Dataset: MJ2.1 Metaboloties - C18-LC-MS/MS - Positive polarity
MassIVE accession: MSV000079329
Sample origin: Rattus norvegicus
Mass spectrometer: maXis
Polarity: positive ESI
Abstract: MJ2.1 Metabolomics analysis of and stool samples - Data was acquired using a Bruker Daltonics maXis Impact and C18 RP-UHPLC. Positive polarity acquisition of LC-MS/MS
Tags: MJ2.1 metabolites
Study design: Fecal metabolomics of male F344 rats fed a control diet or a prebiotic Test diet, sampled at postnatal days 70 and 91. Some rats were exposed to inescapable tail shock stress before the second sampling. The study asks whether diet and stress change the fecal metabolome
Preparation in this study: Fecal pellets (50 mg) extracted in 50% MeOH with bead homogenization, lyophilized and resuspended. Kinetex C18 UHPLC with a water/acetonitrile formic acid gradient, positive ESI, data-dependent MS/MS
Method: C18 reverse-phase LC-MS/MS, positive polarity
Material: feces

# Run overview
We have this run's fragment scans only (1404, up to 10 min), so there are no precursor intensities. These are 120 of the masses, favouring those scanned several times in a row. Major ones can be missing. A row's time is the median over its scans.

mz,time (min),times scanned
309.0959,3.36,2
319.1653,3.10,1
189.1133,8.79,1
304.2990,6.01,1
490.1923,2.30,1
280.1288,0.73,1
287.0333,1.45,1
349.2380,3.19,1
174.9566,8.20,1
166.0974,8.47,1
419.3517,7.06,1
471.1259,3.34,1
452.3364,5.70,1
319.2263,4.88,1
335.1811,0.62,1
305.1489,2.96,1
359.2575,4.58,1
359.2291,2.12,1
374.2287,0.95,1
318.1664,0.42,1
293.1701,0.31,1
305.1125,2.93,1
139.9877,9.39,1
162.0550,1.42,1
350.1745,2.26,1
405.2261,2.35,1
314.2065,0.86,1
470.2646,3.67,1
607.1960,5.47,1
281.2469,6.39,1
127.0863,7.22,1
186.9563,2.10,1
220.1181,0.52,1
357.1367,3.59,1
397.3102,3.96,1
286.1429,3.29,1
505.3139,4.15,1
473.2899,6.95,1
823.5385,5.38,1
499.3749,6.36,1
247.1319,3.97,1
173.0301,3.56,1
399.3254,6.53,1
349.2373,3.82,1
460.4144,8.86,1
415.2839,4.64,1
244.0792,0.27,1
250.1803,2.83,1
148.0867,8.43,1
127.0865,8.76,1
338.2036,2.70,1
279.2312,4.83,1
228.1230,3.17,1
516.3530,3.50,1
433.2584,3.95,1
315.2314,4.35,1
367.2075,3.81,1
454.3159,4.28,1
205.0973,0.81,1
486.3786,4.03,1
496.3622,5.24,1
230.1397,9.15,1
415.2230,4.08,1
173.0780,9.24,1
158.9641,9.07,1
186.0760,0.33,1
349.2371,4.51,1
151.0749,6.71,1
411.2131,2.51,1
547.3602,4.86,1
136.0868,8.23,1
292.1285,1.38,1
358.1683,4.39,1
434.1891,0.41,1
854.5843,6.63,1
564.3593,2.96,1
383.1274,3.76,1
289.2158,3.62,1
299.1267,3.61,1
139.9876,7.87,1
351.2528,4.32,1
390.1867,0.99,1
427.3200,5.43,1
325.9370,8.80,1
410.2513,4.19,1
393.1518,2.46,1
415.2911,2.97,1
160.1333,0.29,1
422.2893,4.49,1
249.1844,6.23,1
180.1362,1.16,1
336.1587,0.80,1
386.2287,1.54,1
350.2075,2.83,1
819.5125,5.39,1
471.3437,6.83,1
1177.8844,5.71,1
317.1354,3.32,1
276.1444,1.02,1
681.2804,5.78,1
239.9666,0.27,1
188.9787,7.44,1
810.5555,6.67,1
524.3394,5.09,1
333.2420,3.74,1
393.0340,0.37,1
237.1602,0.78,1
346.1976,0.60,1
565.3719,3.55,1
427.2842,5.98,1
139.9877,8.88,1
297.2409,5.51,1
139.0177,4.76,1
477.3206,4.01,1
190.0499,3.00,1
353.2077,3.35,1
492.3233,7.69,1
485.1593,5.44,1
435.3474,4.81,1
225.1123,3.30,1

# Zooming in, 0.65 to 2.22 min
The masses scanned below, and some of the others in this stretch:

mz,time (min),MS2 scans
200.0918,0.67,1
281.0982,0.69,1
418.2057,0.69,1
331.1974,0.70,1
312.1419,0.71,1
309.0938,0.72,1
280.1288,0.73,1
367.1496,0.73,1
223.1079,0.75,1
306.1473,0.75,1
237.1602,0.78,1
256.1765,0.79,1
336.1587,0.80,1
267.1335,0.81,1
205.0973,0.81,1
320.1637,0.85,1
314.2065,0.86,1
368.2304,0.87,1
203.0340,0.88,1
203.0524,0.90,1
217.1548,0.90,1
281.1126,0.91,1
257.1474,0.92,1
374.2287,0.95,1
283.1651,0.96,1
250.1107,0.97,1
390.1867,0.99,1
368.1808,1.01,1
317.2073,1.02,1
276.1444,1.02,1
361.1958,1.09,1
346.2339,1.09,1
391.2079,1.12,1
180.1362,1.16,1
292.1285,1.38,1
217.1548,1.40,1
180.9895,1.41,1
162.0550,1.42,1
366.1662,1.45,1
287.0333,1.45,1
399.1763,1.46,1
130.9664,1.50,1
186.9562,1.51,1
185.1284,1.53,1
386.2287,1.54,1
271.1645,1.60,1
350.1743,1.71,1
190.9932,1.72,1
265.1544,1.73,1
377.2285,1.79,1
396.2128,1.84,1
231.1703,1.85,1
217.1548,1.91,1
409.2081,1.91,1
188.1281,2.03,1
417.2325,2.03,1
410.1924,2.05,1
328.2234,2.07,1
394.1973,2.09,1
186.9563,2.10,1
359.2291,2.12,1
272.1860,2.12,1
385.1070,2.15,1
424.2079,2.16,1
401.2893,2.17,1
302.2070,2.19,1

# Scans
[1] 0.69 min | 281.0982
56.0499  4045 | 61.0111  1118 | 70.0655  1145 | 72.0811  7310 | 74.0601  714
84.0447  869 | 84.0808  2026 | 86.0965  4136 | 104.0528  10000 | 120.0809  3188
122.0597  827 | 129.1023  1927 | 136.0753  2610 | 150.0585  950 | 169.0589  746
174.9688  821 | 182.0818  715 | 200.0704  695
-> [M+H]+ of C10H20N2O3S2; probably H-met-met-oh, CSCCC(N)C(=O)NC(CCSC)C(=O)O or a near isomer. (p = 0.74)

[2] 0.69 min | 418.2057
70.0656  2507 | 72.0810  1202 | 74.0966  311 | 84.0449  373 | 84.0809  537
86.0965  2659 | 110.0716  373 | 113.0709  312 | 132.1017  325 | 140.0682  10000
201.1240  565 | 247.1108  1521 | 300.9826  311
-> Small ions: 86.0965 C5H12N+, 84.0809 C5H10N+, 72.0810 C4H10N+, 70.0656 C4H8N+. Commonly read as 86.0965 (leucine or isoleucine immonium), 70.0656 (proline immonium), though other structures fit.

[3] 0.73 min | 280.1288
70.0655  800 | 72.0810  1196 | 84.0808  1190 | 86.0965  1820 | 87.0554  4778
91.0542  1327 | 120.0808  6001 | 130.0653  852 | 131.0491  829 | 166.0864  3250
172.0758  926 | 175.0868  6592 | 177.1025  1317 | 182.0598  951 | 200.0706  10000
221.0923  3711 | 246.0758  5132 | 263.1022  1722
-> asparaginyl-phenylalanine, C13H17N3O4, [M+H]+, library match (level 2). SMILES NC(=O)CC(N)C(=O)NC(Cc1ccccc1)C(=O)O

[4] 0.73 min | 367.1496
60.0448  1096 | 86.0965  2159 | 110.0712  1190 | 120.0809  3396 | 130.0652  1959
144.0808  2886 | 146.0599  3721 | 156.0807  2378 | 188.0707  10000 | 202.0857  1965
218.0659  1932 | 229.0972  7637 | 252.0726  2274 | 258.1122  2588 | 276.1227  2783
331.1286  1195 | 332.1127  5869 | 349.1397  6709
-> Losses from the precursor: H2O to 349.1397, H2O + NH3 to 332.1127, 2 H2O to 331.1286. [M+H]+ of C17H22N2O7; probably 1-beta-D-Glucopyranosyl-L-tryptophan, NC(Cc1cn(C2OC(CO)C(O)C(O)C2O)c2ccccc12)C(=O)O or a near isomer. (p = 0.83)

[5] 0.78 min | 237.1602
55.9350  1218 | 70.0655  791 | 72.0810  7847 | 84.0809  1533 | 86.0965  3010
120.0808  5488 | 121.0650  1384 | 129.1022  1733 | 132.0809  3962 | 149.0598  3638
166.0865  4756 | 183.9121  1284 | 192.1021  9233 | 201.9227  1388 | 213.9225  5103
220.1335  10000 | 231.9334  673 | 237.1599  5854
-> Losses from the precursor: NH3 to 220.1335, C2H7N to 192.1021. Tentatively N-(4-aminobutyl)-3-(4-hydroxyphenyl)propanimidic acid, NCCCCNC(=O)CCc1ccc(O)cc1 (C13H20N2O2, [M+H]+). (p = 0.57).
Structure candidates for C13H20N2O2 [M+H]+, most likely first: 57% N-(4-aminobutyl)-3-(4-hydroxyphenyl)propanimidic acid, NCCCCNC(=O)CCc1ccc(O)cc1; 5% N-(4-aminobutyl)-3-(2-hydroxyphenyl)propanamide, NCCCCNC(=O)CCc1ccccc1O; 38% none of these

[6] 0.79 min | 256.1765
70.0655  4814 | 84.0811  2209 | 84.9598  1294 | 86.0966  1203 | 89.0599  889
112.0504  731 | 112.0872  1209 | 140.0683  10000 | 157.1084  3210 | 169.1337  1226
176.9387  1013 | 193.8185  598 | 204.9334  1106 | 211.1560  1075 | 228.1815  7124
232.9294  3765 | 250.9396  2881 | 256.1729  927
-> Losses from the precursor: CO to 228.1815, CH3NO to 211.1560. Small ions: 169.1337 C9H17N2O+, 157.1084 C6H13N4O+, 112.0504 C4H6N3O+.

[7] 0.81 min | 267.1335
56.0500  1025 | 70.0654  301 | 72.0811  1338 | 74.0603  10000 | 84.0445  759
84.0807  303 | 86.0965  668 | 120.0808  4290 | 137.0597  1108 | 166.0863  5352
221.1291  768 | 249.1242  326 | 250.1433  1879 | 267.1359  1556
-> Putatively H-Thr-Phe-OH (C13H18N2O4, [M+H]+): CC(O)C(N)C(=O)NC(Cc1ccccc1)C(=O)O

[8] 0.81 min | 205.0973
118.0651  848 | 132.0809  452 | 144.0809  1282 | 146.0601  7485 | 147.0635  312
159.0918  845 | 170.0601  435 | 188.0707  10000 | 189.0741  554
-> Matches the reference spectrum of Tryptophan. Formula C11H12N2O2, ion [M+H]+, structure C(N)(Cc1c[nH]c2ccccc12)C(=O)O. Could also be O=C(O)CNCc1c[nH]c2ccccc12.

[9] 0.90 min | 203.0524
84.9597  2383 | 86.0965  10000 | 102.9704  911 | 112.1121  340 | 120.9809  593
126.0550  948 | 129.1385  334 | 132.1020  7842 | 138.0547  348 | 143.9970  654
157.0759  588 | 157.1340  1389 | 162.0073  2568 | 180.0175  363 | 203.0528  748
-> Small ions: 157.0759 C10H9N2+, 126.0550 C6H8NO2+.

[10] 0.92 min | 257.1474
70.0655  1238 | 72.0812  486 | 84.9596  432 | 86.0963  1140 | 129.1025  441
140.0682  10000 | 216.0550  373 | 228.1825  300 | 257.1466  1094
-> Tentative composition C10H22N2NaO4+. This scan alone may not settle the call. (p = 0.88)

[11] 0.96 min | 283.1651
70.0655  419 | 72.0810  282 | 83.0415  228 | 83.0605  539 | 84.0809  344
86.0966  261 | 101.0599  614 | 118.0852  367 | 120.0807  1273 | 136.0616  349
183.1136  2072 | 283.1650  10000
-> Tentative composition C14H23N2O4+. (p = 0.74)

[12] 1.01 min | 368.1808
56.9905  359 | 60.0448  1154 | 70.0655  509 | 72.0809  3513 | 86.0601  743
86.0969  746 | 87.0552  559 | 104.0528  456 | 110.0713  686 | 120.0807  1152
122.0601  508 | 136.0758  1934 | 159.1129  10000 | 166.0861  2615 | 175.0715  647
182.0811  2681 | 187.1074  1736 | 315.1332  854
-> Tentatively Ser-Val-Tyr, CC(C)C(NC(=O)C(N)CO)C(=O)NC(Cc1ccc(O)cc1)C(=O)O or a related isomer (C17H25N3O6, [M+H]+). (p = 0.52).
Structure candidates for C17H25N3O6 [M+H]+, most likely first: 28% Ser-Val-Tyr, CC(C)C(NC(=O)C(N)CO)C(=O)NC(Cc1ccc(O)cc1)C(=O)O; 5% Val-Ser-Tyr, CC(C)C(N)C(=O)NC(CO)C(=O)NC(Cc1ccc(O)cc1)C(=O)O; 67% none of these

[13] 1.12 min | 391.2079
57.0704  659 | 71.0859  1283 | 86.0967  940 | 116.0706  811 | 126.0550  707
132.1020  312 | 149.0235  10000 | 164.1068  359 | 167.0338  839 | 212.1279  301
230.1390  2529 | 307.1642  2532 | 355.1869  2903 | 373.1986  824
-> Losses from the precursor: 2 H2O to 355.1869. Tentative composition C17H31N2O8+. The call may need more than this one scan. (p = 0.55)

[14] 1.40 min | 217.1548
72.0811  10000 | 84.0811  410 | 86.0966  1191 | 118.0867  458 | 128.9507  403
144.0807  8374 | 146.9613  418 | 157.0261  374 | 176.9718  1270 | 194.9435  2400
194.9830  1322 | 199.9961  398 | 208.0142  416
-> C10H21N2O3+; most likely C10H20N2O3 as [M+H]+. No structure assigned. Much of the strong signal is not assigned to this ion.

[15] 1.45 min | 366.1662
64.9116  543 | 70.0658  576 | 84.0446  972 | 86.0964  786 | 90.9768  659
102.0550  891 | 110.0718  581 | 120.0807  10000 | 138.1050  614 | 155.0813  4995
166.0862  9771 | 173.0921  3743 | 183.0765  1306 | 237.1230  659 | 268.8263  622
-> [M+H]+ of C17H23N3O6; probably Glu-Ala-Phe, CC(NC(=O)C(N)CCC(=O)O)C(=O)NC(Cc1ccccc1)C(=O)O or a near isomer. (p = 0.70)

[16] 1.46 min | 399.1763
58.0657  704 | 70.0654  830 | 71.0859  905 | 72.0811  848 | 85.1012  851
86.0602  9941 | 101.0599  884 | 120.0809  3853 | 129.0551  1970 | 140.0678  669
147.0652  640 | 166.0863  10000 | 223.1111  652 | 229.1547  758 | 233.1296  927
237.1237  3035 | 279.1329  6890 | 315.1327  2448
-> Losses from the precursor: C6H10O5 to 237.1237. C18H27N2O8+; most likely C18H26N2O8 as [M+H]+. No structure assigned. This scan alone may not settle the call. (p = 0.79)

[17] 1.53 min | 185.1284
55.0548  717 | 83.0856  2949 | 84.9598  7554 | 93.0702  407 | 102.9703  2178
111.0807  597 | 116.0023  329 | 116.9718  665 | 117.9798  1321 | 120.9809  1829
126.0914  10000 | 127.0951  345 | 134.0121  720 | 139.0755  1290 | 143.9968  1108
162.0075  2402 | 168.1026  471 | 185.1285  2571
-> Tentative composition C9H17N2O2+. The call may need more than this one scan.

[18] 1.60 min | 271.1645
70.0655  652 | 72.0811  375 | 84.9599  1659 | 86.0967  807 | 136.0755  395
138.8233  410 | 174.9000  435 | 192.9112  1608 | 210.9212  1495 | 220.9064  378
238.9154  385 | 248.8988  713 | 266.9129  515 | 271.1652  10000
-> Small ions: 86.0967 C5H12N+, 72.0811 C4H10N+, 70.0655 C4H8N+. Commonly read as 86.0967 (leucine or isoleucine immonium), 70.0655 (proline immonium), though other structures fit.

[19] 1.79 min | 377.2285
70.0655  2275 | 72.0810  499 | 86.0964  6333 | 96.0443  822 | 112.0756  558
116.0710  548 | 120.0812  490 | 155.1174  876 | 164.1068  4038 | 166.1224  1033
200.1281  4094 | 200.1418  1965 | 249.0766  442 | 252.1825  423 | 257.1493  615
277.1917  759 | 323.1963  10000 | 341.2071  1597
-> Losses from the precursor: 2 H2O to 341.2071, 3 H2O to 323.1963. C17H33N2O7+; most likely C17H32N2O7 as [M+H]+. No structure assigned. (p = 0.85)

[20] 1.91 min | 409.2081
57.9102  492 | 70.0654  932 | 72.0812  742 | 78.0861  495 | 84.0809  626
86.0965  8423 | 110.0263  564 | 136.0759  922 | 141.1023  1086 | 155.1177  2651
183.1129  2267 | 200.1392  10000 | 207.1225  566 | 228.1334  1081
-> Tentatively Asn-Ile-Tyr, CCC(C)C(NC(=O)C(N)CC(N)=O)C(=O)NC(Cc1ccc(O)cc1)C(=O)O or a related isomer (C19H28N4O6, [M+H]+). (p = 0.52).
Structure candidates for C19H28N4O6 [M+H]+, most likely first: 17% Asn-Ile-Tyr, CCC(C)C(NC(=O)C(N)CC(N)=O)C(=O)NC(Cc1ccc(O)cc1)C(=O)O; 4% Asn-Leu-Tyr, CC(C)CC(NC(=O)C(N)CC(N)=O)C(=O)NC(Cc1ccc(O)cc1)C(=O)O; 4% Ile-Asn-Tyr, CCC(C)C(N)C(=O)NC(CC(N)=O)C(=O)NC(Cc1ccc(O)cc1)C(=O)O; 75% none of these

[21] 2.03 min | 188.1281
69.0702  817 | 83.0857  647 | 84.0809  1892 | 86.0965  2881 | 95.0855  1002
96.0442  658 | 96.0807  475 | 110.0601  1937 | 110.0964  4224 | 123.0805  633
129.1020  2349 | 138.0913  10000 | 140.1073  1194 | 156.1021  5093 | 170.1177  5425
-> C9H18NO3+; most likely C9H17NO3 as [M+H]+. No structure assigned. (p = 0.90)

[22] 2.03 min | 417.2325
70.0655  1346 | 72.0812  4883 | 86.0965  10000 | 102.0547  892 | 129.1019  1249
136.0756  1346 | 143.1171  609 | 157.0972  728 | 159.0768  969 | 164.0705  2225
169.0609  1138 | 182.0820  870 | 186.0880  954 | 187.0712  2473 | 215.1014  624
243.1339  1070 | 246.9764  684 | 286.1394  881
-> C18H33N4O7+; most likely C18H32N4O7 as [M+H]+. No structure assigned. This scan alone may not settle the call. (p = 0.82)

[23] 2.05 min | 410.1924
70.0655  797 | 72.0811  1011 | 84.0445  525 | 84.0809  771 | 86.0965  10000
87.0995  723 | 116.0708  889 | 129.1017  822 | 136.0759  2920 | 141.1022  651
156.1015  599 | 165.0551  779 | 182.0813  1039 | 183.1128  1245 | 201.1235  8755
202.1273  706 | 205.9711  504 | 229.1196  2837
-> Tentatively Asp-Ile-Tyr, CCC(C)C(NC(=O)C(N)CC(=O)O)C(=O)NC(Cc1ccc(O)cc1)C(=O)O or a related isomer (C19H27N3O7, [M+H]+). (p = 0.52).
Structure candidates for C19H27N3O7 [M+H]+, most likely first: 32% Asp-Ile-Tyr, CCC(C)C(NC(=O)C(N)CC(=O)O)C(=O)NC(Cc1ccc(O)cc1)C(=O)O; 8% Asp-Leu-Tyr, CC(C)CC(NC(=O)C(N)CC(=O)O)C(=O)NC(Cc1ccc(O)cc1)C(=O)O; 60% none of these

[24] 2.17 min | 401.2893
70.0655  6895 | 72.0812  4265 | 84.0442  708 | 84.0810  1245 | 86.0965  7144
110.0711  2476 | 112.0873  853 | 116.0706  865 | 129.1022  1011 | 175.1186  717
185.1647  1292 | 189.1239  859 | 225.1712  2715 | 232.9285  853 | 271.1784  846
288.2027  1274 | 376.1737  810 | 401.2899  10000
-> Small ions: 110.0711 C5H8N3+, 86.0965 C5H12N+, 84.0810 C5H10N+, 72.0812 C4H10N+, 70.0655 C4H8N+. Commonly read as 110.0711 (histidine immonium), 86.0965 (leucine or isoleucine immonium), 84.0810 (lysine or pipecolate immonium), though other structures fit.

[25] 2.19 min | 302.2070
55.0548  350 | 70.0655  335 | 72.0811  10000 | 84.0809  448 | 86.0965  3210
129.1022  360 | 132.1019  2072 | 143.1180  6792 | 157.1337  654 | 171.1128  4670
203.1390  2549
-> C14H28N3O4+; most likely C14H27N3O4 as [M+H]+. No structure assigned. (p = 0.99).
Structure candidates for C14H27N3O4 [M+H]+, most likely first: 18% Ala-Val-Ile, CCC(C)C(NC(=O)C(NC(=O)C(C)N)C(C)C)C(=O)O; 12% Ala-Val-Leu, CC(C)CC(NC(=O)C(NC(=O)C(C)N)C(C)C)C(=O)O; 70% none of these

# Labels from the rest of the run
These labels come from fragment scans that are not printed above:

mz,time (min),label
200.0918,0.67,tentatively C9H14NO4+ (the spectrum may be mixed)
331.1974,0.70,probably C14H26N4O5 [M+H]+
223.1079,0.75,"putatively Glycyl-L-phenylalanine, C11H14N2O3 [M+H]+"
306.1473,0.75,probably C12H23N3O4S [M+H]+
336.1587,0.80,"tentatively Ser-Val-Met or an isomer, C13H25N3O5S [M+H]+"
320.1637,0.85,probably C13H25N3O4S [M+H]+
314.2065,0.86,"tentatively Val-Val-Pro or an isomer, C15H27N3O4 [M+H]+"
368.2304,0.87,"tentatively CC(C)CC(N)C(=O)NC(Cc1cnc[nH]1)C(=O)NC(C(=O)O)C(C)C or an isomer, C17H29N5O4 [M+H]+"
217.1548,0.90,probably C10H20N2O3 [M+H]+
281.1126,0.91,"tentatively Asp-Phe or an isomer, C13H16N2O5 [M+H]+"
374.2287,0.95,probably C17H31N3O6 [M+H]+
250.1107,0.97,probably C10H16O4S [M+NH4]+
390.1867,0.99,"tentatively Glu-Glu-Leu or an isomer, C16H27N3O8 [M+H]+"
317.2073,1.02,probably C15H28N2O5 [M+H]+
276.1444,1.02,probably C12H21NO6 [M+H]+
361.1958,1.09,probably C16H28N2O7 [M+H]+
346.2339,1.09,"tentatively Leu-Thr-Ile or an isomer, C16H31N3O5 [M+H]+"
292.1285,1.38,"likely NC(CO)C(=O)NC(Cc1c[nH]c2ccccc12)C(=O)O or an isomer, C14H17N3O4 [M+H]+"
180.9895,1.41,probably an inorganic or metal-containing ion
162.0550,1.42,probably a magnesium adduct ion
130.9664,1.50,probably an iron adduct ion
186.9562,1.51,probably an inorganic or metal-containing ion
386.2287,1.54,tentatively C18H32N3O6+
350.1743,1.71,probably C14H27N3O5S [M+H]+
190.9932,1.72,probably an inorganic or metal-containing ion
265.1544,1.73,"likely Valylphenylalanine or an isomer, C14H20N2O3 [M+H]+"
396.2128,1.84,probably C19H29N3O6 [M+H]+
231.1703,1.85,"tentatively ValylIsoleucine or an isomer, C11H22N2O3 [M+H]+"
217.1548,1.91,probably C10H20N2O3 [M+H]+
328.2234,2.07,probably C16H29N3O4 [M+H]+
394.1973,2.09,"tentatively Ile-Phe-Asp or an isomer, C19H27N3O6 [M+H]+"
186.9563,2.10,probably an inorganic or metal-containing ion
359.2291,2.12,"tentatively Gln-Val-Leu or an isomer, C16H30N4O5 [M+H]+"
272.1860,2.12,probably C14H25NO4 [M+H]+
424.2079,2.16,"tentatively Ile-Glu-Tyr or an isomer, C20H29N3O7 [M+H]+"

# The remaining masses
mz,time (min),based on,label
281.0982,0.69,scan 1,"likely H-met-met-oh or an isomer, C10H20N2O3S2 [M+H]+"
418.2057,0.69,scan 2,unknown
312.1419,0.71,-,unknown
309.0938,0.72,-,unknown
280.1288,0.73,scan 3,"putatively asparaginyl-phenylalanine, C13H17N3O4 [M+H]+"
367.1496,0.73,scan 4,"likely 1-beta-D-Glucopyranosyl-L-tryptophan or an isomer, C17H22N2O7 [M+H]+"
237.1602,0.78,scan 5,"tentatively N-(4-aminobutyl)-3-(4-hydroxyphenyl)propanimidic acid, C13H20N2O2 [M+H]+"
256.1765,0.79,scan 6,unknown
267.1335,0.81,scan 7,"putatively H-Thr-Phe-OH, C13H18N2O4 [M+H]+"
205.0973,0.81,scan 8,"putatively Tryptophan or an isomer, C11H12N2O2 [M+H]+"
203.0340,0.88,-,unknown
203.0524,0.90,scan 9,unknown
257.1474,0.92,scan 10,tentatively C10H22N2NaO4+
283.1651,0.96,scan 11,tentatively C14H23N2O4+
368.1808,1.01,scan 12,"tentatively Ser-Val-Tyr or an isomer, C17H25N3O6 [M+H]+"
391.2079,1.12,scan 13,tentatively C17H31N2O8+
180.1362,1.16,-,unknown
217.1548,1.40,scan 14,probably C10H20N2O3 [M+H]+ (the spectrum may be mixed)
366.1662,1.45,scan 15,"likely Glu-Ala-Phe or an isomer, C17H23N3O6 [M+H]+"
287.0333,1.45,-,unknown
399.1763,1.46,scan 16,probably C18H26N2O8 [M+H]+
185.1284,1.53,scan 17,tentatively C9H17N2O2+
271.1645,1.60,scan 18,unknown
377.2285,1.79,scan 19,probably C17H32N2O7 [M+H]+
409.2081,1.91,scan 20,"tentatively Asn-Ile-Tyr or an isomer, C19H28N4O6 [M+H]+"
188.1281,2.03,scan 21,probably C9H17NO3 [M+H]+
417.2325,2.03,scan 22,probably C18H32N4O7 [M+H]+
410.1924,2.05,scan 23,"tentatively Asp-Ile-Tyr or an isomer, C19H27N3O7 [M+H]+"
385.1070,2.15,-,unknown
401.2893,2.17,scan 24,unknown
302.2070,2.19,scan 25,probably C14H27N3O4 [M+H]+